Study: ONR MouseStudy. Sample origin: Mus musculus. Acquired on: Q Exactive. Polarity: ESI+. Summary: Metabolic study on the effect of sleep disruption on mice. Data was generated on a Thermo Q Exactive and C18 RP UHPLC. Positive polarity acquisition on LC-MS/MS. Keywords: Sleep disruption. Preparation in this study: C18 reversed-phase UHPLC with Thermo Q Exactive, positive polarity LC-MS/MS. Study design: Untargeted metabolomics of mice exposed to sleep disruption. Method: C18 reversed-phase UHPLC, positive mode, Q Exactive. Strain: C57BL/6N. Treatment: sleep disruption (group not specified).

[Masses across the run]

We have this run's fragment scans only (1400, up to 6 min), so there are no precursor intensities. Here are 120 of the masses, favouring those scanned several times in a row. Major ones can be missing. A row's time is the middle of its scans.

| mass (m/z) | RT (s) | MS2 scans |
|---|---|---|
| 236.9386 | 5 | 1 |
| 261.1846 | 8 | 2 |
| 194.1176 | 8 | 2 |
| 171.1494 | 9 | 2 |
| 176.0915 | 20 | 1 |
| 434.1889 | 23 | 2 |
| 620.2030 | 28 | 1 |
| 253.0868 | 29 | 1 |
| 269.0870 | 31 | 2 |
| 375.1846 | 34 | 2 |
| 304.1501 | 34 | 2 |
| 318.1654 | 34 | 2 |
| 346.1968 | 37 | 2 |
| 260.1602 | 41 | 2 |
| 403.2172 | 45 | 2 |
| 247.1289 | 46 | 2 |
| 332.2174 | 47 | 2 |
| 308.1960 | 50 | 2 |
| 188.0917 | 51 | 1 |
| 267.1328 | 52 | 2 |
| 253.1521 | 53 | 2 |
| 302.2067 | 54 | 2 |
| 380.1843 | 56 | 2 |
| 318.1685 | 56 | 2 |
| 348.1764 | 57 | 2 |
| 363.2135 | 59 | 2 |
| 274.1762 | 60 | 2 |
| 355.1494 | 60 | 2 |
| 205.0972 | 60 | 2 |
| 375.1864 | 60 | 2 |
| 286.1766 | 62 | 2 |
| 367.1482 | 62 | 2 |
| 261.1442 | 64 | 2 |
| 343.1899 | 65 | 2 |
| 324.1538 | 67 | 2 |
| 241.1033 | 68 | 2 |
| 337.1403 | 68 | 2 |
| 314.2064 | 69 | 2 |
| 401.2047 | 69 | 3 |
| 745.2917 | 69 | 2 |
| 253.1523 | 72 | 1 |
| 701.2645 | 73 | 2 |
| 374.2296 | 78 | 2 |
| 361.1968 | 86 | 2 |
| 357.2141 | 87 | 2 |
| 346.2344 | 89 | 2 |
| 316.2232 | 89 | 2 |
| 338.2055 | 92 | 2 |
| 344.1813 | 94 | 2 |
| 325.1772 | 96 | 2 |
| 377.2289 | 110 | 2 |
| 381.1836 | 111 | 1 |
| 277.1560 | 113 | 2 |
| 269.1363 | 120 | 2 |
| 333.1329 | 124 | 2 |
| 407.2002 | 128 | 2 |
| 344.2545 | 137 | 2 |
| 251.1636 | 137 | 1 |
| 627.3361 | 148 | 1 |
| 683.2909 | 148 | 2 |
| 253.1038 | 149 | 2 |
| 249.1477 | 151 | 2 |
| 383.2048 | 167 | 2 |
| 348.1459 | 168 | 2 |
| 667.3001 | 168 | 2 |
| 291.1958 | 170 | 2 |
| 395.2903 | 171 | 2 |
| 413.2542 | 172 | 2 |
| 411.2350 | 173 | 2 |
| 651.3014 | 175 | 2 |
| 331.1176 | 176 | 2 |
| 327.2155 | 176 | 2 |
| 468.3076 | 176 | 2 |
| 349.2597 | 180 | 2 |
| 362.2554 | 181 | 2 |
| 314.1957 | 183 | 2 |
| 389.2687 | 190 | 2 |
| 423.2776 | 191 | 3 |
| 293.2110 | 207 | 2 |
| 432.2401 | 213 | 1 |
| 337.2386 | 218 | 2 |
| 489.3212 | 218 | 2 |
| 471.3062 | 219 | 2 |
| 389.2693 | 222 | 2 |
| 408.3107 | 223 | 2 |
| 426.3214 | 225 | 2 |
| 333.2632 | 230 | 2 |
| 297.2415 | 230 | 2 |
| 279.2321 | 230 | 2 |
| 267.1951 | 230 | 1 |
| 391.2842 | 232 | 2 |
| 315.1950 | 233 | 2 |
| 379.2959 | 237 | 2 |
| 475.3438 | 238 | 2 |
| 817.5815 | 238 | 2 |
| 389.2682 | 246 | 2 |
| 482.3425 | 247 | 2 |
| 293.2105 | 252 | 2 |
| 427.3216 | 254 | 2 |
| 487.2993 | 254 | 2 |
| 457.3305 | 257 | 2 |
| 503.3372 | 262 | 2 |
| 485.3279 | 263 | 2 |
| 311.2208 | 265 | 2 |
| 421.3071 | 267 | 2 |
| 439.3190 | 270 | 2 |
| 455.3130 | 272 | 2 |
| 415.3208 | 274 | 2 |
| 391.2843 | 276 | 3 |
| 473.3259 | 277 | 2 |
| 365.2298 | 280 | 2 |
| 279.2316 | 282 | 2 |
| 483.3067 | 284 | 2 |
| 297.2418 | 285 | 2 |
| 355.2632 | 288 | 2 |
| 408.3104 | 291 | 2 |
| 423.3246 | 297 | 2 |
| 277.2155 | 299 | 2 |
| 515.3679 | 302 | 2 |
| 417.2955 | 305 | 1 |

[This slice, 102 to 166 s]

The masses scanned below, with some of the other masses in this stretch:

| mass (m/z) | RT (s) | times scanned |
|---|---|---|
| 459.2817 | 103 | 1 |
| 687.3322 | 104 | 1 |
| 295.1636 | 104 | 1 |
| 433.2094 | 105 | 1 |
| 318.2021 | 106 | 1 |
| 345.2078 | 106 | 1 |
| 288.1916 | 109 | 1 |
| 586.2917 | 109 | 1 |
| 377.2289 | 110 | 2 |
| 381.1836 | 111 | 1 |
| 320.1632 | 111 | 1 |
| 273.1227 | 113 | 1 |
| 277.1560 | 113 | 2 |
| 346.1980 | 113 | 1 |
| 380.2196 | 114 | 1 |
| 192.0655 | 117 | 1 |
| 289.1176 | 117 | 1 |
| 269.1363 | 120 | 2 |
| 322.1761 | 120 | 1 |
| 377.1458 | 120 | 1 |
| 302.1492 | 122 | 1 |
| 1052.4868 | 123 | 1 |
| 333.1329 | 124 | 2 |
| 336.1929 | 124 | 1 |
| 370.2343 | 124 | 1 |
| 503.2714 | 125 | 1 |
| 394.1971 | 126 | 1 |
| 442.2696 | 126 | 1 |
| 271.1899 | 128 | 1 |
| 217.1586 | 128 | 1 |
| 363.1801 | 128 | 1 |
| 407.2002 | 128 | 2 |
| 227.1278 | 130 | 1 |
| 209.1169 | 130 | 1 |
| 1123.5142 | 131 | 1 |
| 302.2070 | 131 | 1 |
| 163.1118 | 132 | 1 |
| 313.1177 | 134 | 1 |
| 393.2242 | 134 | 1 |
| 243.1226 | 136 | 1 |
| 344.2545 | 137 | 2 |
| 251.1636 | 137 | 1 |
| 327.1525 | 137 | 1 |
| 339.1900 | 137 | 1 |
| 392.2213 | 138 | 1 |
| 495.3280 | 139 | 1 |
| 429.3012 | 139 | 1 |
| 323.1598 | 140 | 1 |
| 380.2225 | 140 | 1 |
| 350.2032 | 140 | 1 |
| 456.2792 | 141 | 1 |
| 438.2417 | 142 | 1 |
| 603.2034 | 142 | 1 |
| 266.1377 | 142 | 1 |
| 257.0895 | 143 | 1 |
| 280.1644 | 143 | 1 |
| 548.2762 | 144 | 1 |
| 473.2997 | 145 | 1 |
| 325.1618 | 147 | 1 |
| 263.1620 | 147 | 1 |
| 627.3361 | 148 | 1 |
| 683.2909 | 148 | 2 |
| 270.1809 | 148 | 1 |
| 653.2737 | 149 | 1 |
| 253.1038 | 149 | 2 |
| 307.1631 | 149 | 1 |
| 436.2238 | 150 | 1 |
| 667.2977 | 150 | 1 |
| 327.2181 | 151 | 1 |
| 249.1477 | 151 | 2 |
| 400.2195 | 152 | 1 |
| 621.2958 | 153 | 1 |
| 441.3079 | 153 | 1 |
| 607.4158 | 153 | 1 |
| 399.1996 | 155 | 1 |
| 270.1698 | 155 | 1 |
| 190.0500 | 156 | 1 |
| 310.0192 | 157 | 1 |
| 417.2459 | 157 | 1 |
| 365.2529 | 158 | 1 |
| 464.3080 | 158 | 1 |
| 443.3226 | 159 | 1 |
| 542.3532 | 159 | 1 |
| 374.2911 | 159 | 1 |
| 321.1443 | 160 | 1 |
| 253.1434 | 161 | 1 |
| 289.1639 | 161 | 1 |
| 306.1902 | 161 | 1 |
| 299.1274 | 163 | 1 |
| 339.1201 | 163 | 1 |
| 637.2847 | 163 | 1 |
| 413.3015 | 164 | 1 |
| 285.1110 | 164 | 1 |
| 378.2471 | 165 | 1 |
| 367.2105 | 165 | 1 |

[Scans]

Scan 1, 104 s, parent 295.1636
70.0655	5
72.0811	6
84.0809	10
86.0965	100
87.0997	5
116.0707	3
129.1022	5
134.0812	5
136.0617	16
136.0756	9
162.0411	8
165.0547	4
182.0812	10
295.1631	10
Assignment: Ion formula C15H23N2O4+; adduct and structure open. Class: Carboxylic acids and derivatives.

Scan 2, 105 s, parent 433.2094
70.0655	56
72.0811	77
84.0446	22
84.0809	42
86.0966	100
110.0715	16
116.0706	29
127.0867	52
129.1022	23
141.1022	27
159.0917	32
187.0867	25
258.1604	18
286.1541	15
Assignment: By mass alone: 127.0867 C6H11N2O+, 86.0966 C5H12N+, 84.0809 C5H10N+, 72.0811 C4H10N+, 70.0655 C4H8N+. Commonly read as 86.0966 (leucine or isoleucine immonium), 84.0809 (lysine or pipecolate immonium), 70.0655 (proline immonium), though other structures fit.

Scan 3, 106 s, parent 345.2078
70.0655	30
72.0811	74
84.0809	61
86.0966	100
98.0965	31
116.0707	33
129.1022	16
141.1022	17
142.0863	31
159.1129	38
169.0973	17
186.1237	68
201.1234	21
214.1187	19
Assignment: By mass alone: 142.0863 C7H12NO2+, 116.0707 C5H10NO2+, 86.0966 C5H12N+, 84.0809 C5H10N+, 72.0811 C4H10N+. Commonly read as 86.0966 (leucine or isoleucine immonium), 84.0809 (lysine or pipecolate immonium), though other structures fit.

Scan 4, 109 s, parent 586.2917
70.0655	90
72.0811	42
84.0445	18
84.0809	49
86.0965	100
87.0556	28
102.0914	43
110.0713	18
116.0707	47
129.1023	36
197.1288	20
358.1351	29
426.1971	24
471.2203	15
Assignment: Tentative formulas, best first: C22H44N5O13+ 0.11. By mass alone: 116.0707 C5H10NO2+, 102.0914 C5H12NO+, 86.0965 C5H12N+, 84.0809 C5H10N+, 70.0655 C4H8N+. Commonly read as 86.0965 (leucine or isoleucine immonium), 84.0809 (lysine or pipecolate immonium), 70.0655 (proline immonium), though other structures fit.

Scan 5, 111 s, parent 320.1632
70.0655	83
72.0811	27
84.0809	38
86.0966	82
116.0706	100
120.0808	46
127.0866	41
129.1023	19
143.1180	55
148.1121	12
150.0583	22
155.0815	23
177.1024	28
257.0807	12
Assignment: Ion C13H26N3O4S+, likely [M+H]+ of C13H25N3O4S; structure open. A better scan would help confirm this.
Candidates for C13H25N3O4S [M+H]+, with the chance of each:
  Gly-Leu-Met, CSCCC(NC(=O)C(CC(C)C)NC(=O)CN)C(=O)O (19%)
  Gly-Ile-Met, CCC(C)C(NC(=O)CN)C(=O)NC(CCSC)C(=O)O (4%)
  not listed (77%)

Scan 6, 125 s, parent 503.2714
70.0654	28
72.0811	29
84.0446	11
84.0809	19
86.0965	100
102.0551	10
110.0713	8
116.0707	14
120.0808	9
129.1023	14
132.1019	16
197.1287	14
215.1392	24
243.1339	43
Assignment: Ion C22H39N4O9+, likely [M+H]+ of C22H38N4O9; structure open.
Candidates for C22H38N4O9 [M+H]+, with the chance of each:
  CC(C)CC(N)C(=O)NC(CCC(=O)O)C(=O)NC(CCC(=O)O)C(=O)NC(CC(C)C)C(=O)O (13%)
  not listed (87%)

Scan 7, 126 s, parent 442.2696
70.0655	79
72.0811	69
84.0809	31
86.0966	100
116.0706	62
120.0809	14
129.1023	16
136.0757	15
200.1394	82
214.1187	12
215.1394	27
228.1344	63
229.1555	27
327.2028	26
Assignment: Tentative formulas, best first: C25H36N3O4+ 0.48. By mass alone: 116.0706 C5H10NO2+, 86.0966 C5H12N+, 84.0809 C5H10N+, 72.0811 C4H10N+, 70.0655 C4H8N+. Commonly read as 86.0966 (leucine or isoleucine immonium), 84.0809 (lysine or pipecolate immonium), 70.0655 (proline immonium), though other structures fit.

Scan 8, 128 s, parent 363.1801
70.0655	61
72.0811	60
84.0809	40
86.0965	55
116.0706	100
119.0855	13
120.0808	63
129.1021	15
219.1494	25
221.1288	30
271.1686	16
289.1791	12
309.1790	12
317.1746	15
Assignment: Mass differences fit CH2O2 to 317.1746, C2H2O3 to 289.1791. By mass alone: 120.0808 C8H10N+, 116.0706 C5H10NO2+, 86.0965 C5H12N+, 72.0811 C4H10N+, 70.0655 C4H8N+. Commonly read as 120.0808 (phenylalanine immonium), 86.0965 (leucine or isoleucine immonium), 70.0655 (proline immonium), though other structures fit.

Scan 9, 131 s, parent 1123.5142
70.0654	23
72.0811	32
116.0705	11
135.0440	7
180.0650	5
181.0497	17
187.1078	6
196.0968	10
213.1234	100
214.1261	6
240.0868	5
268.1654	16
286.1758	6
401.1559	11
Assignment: By mass alone: 116.0705 C5H10NO2+, 72.0811 C4H10N+, 70.0654 C4H8N+. Commonly read as 70.0654 (proline immonium), though other structures fit.

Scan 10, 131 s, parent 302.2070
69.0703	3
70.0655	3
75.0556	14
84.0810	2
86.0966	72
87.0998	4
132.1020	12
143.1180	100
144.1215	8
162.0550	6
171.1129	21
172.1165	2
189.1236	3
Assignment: Ion C14H28N3O4+, likely [M+H]+ of C14H27N3O4; structure open.
Candidates for C14H27N3O4 [M+H]+, with the chance of each:
  Gly-Ile-Ile, CCC(C)C(NC(=O)C(NC(=O)CN)C(C)CC)C(=O)O (17%)
  Gly-Leu-Ile, CCC(C)C(NC(=O)C(CC(C)C)NC(=O)CN)C(=O)O (5%)
  Gly-Ile-Leu, CCC(C)C(NC(=O)CN)C(=O)NC(CC(C)C)C(=O)O (4%)
  not listed (74%)

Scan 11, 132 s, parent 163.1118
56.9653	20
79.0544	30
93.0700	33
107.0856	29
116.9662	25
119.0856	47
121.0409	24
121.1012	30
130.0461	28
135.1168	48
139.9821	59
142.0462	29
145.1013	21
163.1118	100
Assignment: Ion formula C11H15O+; adduct and structure open.

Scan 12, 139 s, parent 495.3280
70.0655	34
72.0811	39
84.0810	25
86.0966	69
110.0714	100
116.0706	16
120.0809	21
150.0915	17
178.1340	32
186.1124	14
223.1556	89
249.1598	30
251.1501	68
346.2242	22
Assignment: Assigned product ions: 251.1501 C12H19N4O2+, 223.1556 C11H19N4O+, 110.0714 C5H8N3+, 86.0966 C5H12N+, 72.0811 C4H10N+, 70.0655 C4H8N+. Ion C24H43N6O5+, likely [M+H]+ of C24H42N6O5; structure open.

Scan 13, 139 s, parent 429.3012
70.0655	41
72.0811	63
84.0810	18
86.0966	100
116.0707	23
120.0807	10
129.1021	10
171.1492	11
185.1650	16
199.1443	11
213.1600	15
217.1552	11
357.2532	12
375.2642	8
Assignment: By mass alone: 116.0707 C5H10NO2+, 86.0966 C5H12N+, 84.0810 C5H10N+, 72.0811 C4H10N+, 70.0655 C4H8N+. Commonly read as 86.0966 (leucine or isoleucine immonium), 84.0810 (lysine or pipecolate immonium), 70.0655 (proline immonium), though other structures fit.

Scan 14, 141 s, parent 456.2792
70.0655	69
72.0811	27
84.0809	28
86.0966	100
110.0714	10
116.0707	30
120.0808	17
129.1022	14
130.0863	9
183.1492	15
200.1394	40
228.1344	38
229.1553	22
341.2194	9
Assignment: Fragment formulas: 86.0966 C5H12N+, 70.0655 C4H8N+. Ion C21H38N5O6+, likely [M+H]+ of C21H37N5O6; structure open.

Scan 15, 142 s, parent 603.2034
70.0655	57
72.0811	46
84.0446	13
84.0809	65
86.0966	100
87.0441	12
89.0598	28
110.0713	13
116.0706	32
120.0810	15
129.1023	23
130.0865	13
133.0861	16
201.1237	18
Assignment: Tentative formulas, best first: C25H35N2O15+ 0.49. By mass alone: 116.0706 C5H10NO2+, 86.0966 C5H12N+, 84.0809 C5H10N+, 72.0811 C4H10N+, 70.0655 C4H8N+. Commonly read as 86.0966 (leucine or isoleucine immonium), 84.0809 (lysine or pipecolate immonium), 70.0655 (proline immonium), though other structures fit.

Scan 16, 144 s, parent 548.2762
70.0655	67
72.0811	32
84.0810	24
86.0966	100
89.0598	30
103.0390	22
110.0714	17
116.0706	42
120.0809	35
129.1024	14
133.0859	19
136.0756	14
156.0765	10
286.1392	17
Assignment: By mass alone: 120.0809 C8H10N+, 116.0706 C5H10NO2+, 86.0966 C5H12N+, 72.0811 C4H10N+, 70.0655 C4H8N+. Commonly read as 120.0809 (phenylalanine immonium), 86.0966 (leucine or isoleucine immonium), 70.0655 (proline immonium), though other structures fit.

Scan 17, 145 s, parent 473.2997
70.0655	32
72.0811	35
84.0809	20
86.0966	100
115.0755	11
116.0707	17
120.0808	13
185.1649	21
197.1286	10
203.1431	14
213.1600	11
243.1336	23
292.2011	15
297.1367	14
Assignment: Ion formula probably C22H41N4O7+.

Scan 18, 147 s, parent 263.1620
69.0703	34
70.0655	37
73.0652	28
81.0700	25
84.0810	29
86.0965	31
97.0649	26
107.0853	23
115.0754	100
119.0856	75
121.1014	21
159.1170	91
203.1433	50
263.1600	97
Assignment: By mass alone: 86.0965 C5H12N+, 84.0810 C5H10N+, 73.0652 C4H9O+, 70.0655 C4H8N+, 69.0703 C5H9+. Commonly read as 86.0965 (leucine or isoleucine immonium), 84.0810 (lysine or pipecolate immonium), 70.0655 (proline immonium), though other structures fit.

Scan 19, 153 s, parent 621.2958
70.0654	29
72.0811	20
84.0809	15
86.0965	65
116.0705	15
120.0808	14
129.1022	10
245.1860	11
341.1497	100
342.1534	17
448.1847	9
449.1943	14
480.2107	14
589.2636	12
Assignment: Ion formula probably C33H41N4O8+. A better scan would help confirm this.

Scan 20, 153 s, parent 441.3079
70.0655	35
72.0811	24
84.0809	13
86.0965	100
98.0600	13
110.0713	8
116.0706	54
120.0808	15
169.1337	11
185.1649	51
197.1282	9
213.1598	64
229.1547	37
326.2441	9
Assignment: Ion C22H41N4O5+, likely [M+H]+ of C22H40N4O5; structure open.

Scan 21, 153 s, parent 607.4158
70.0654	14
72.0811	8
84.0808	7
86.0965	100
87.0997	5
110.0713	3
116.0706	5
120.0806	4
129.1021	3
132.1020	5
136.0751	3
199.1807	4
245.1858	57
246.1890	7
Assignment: By mass alone: 86.0965 C5H12N+, 84.0808 C5H10N+, 72.0811 C4H10N+, 70.0654 C4H8N+. Commonly read as 86.0965 (leucine or isoleucine immonium), though other structures fit.

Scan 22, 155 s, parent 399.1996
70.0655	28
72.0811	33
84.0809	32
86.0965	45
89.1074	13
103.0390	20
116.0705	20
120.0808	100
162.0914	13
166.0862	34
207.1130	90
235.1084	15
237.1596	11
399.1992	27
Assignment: By mass alone: 120.0808 C8H10N+, 86.0965 C5H12N+, 84.0809 C5H10N+, 72.0811 C4H10N+, 70.0655 C4H8N+. Commonly read as 120.0808 (phenylalanine immonium), 86.0965 (leucine or isoleucine immonium), 84.0809 (lysine or pipecolate immonium), though other structures fit.

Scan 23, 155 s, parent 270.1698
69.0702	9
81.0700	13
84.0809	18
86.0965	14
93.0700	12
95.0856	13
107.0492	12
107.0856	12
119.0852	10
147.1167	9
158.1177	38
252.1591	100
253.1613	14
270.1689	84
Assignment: Peaks explained: 252.1591 C14H22NO3+, 158.1177 C8H16NO2+, 86.0965 C5H12N+, 84.0809 C5H10N+. Ion formula C14H24NO4+; adduct and structure open.

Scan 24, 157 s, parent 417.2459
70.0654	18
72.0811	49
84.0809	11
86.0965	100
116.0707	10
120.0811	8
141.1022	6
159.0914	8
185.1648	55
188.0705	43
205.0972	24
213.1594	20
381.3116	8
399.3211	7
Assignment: Tentative formulas, best first: C17H33N6O6+ 0.11. By mass alone: 116.0707 C5H10NO2+, 86.0965 C5H12N+, 84.0809 C5H10N+, 72.0811 C4H10N+, 70.0654 C4H8N+. Commonly read as 86.0965 (leucine or isoleucine immonium), 70.0654 (proline immonium), though other structures fit.

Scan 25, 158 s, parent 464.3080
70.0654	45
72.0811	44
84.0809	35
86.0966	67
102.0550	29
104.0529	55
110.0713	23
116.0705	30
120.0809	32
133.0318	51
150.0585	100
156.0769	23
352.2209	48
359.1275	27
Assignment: By mass alone: 120.0809 C8H10N+, 86.0966 C5H12N+, 84.0809 C5H10N+, 72.0811 C4H10N+, 70.0654 C4H8N+. Commonly read as 120.0809 (phenylalanine immonium), 86.0966 (leucine or isoleucine immonium), 84.0809 (lysine or pipecolate immonium), though other structures fit.

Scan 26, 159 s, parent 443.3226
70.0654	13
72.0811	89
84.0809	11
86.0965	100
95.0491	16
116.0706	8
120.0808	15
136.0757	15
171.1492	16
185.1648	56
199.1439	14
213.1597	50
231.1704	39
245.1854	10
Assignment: Fragments: 213.1597 C11H21N2O2+, 185.1648 C10H21N2O+, 86.0965 C5H12N+, 72.0811 C4H10N+. Ion C22H43N4O5+, likely [M+H]+ of C22H42N4O5; structure open. Class: Polypeptides.

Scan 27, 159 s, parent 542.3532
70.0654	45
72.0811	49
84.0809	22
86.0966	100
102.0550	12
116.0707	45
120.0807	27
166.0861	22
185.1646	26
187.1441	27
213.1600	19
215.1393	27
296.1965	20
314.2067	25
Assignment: [M+H]+ of C26H47N5O7; a weak lead is CCC(C)C(NC(=O)C(N)CC(C)C)C(=O)NC(C(=O)NC(C(=O)N1CCCC1C(=O)O)C(C)O)C(C)C or something close to it.

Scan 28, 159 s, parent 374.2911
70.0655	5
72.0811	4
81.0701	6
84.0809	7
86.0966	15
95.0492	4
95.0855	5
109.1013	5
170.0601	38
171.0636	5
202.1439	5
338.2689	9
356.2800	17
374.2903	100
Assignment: Ion formula probably C20H40NO5+. A better scan would help confirm this.

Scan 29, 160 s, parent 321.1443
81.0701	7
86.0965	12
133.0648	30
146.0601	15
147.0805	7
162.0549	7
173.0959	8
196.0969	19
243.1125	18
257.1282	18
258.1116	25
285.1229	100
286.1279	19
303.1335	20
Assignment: Ion formula probably C16H21N2O5+.

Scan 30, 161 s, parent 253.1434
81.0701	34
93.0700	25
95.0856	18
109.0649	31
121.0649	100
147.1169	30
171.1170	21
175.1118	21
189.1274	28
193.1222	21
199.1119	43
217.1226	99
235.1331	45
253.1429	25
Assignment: Fragment formulas: 217.1226 C14H17O2+, 121.0649 C8H9O+. Ion formula C14H21O4+; adduct and structure open.

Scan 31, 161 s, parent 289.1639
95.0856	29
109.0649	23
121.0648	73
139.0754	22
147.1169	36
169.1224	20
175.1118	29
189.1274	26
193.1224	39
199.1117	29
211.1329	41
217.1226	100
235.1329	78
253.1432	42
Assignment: Ion C14H25O6+, likely [M+H]+ of C14H24O6; structure open.
Candidates for C14H24O6 [M+H]+, with the chance of each:
  3,10-dihydroxy-4,9-dimethyldodec-6-enedioic acid, CC(CC=CCC(C)C(O)CC(=O)O)C(O)CC(=O)O (30%)
  not listed (70%)

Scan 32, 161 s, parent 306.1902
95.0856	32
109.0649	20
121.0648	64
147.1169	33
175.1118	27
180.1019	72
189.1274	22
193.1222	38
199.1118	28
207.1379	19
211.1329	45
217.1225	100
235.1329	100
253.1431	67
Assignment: Appears at about the same time as scan 31, and together they fit one molecule, C14H24O6, as [M+H]+ there and [M+NH4]+ here. That would make the ion C14H28NO6+.
Candidates for C14H24O6 [M+NH4]+, with the chance of each:
  3,10-dihydroxy-4,9-dimethyldodec-6-enedioic acid, CC(CC=CCC(C)C(O)CC(=O)O)C(O)CC(=O)O (29%)
  not listed (71%)

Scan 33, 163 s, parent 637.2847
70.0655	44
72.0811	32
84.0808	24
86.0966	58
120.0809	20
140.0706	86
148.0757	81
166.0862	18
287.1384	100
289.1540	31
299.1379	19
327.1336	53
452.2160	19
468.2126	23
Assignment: Fragments: 287.1384 C16H19N2O3+, 148.0757 C9H10NO+, 140.0706 C7H10NO2+. Ion C33H41N4O9+, likely [M+H]+ of C33H40N4O9; structure open.

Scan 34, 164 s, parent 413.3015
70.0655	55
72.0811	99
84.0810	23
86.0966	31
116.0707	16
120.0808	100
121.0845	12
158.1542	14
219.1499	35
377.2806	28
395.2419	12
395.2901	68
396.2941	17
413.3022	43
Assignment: Ion C22H41N2O5+, likely [M+H]+ of C22H40N2O5; structure open.
Candidates for C22H40N2O5 [M+H]+, with the chance of each:
  CCCCCC(O)C=CC1OC(O)CC(O)C1CC=CCC(=O)NCCCCN (in silico) (9%)
  CCCCCC(O)C=CC1C(O)CC(O)C1CC(=O)CCC(=O)NCCCCN (in silico) (5%)
  not listed (86%)

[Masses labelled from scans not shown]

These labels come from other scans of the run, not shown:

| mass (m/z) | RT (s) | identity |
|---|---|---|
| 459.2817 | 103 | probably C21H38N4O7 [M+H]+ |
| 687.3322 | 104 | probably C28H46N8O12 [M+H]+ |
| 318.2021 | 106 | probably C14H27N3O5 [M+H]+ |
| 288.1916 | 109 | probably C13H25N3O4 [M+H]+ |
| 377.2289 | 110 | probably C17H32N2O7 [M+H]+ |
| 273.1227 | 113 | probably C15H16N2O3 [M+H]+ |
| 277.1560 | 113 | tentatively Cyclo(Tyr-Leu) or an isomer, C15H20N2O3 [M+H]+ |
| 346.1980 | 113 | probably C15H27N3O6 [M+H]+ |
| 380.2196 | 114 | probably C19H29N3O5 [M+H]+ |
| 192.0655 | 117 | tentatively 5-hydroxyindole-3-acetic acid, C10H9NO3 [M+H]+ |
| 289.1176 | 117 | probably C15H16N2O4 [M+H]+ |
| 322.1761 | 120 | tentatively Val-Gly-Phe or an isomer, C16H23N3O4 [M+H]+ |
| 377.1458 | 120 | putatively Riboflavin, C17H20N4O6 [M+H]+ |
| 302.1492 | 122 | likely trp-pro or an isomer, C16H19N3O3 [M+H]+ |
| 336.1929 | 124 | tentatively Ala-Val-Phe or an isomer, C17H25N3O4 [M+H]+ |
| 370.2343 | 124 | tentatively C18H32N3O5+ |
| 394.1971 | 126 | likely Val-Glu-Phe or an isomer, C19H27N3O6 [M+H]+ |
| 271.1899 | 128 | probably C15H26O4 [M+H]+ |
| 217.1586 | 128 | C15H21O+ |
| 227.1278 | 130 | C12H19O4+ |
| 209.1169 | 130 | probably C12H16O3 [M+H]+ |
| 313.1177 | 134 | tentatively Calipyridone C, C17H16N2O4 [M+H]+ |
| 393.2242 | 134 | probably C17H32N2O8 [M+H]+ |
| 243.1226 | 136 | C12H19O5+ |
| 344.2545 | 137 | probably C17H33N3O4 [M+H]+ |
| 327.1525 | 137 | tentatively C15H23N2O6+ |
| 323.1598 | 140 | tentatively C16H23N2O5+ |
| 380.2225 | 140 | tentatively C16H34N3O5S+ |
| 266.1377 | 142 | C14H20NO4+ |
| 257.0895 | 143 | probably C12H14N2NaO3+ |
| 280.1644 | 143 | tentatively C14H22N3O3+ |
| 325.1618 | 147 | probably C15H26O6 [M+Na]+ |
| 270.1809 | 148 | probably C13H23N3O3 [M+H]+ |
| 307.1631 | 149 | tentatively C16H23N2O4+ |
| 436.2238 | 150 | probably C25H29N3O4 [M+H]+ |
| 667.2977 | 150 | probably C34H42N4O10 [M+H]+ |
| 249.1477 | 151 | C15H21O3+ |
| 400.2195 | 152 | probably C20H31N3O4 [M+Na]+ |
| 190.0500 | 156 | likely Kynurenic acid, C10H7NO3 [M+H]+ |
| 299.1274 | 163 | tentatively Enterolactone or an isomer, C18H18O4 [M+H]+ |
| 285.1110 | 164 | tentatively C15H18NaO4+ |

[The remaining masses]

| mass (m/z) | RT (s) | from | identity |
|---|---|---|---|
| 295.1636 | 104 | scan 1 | C15H23N2O4+ |
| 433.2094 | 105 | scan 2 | unknown |
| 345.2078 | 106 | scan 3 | unknown |
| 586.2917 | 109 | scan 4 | unknown |
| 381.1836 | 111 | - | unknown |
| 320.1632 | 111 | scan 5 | probably C13H25N3O4S [M+H]+ |
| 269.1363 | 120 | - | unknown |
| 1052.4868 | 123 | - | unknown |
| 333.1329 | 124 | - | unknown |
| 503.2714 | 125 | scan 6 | probably C22H38N4O9 [M+H]+ |
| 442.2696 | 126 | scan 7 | unknown |
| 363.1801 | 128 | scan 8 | unknown |
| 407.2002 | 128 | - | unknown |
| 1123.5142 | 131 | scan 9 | unknown |
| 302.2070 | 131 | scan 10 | probably C14H27N3O4 [M+H]+ |
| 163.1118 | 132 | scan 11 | probably C11H15O+ |
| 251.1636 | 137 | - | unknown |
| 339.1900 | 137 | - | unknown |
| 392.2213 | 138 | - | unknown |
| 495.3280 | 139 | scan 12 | probably C24H42N6O5 [M+H]+ |
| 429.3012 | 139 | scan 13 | unknown |
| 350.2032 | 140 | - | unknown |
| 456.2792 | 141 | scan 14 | probably C21H37N5O6 [M+H]+ |
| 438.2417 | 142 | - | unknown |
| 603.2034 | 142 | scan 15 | unknown |
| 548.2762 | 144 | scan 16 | unknown |
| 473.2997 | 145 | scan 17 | tentatively C22H41N4O7+ |
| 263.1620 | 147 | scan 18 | unknown |
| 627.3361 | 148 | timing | probably [2M+Na]+ of the molecule that gives 325.1618 (C15H26O6) |
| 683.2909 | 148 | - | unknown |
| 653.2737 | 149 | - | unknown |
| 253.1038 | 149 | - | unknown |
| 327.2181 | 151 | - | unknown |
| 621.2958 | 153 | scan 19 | tentatively C33H41N4O8+ |
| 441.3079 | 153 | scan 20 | probably C22H40N4O5 [M+H]+ |
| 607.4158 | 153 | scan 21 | unknown |
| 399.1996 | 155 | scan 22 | unknown |
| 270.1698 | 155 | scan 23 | C14H24NO4+ |
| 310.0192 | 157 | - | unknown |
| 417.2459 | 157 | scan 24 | unknown |
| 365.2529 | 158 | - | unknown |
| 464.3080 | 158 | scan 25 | unknown |
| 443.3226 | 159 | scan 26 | probably C22H42N4O5 [M+H]+ |
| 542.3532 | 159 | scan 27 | tentatively CCC(C)C(NC(=O)C(N)CC(C)C)C(=O)NC(C(=O)NC(C(=O)N1CCCC1C(=O)O)C(C)O)C(C)C or an isomer, C26H47N5O7 [M+H]+ |
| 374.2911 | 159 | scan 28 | tentatively C20H40NO5+ |
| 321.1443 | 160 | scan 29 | tentatively C16H21N2O5+ |
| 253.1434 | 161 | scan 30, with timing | probably [M+H-2H2O]+ of the molecule that gives 289.1639 (C14H24O6) |
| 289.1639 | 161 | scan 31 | probably C14H24O6 [M+H]+ |
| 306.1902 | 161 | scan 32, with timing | probably [M+NH4]+ of the molecule that gives 289.1639 (C14H24O6) |
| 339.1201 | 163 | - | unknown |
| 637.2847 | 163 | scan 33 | probably C33H40N4O9 [M+H]+ |
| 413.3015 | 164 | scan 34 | probably C22H40N2O5 [M+H]+ |
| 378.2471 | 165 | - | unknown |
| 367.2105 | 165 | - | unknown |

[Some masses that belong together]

- At 147 s, 2 masses probably come from one molecule, C15H26O6: 325.1618 [M+Na]+ and 627.3361 [2M+Na]+.
- At 161 s, 3 masses probably come from one molecule, C14H24O6: 289.1639 [M+H]+, 306.1902 [M+NH4]+ and 253.1434 [M+H-2H2O]+.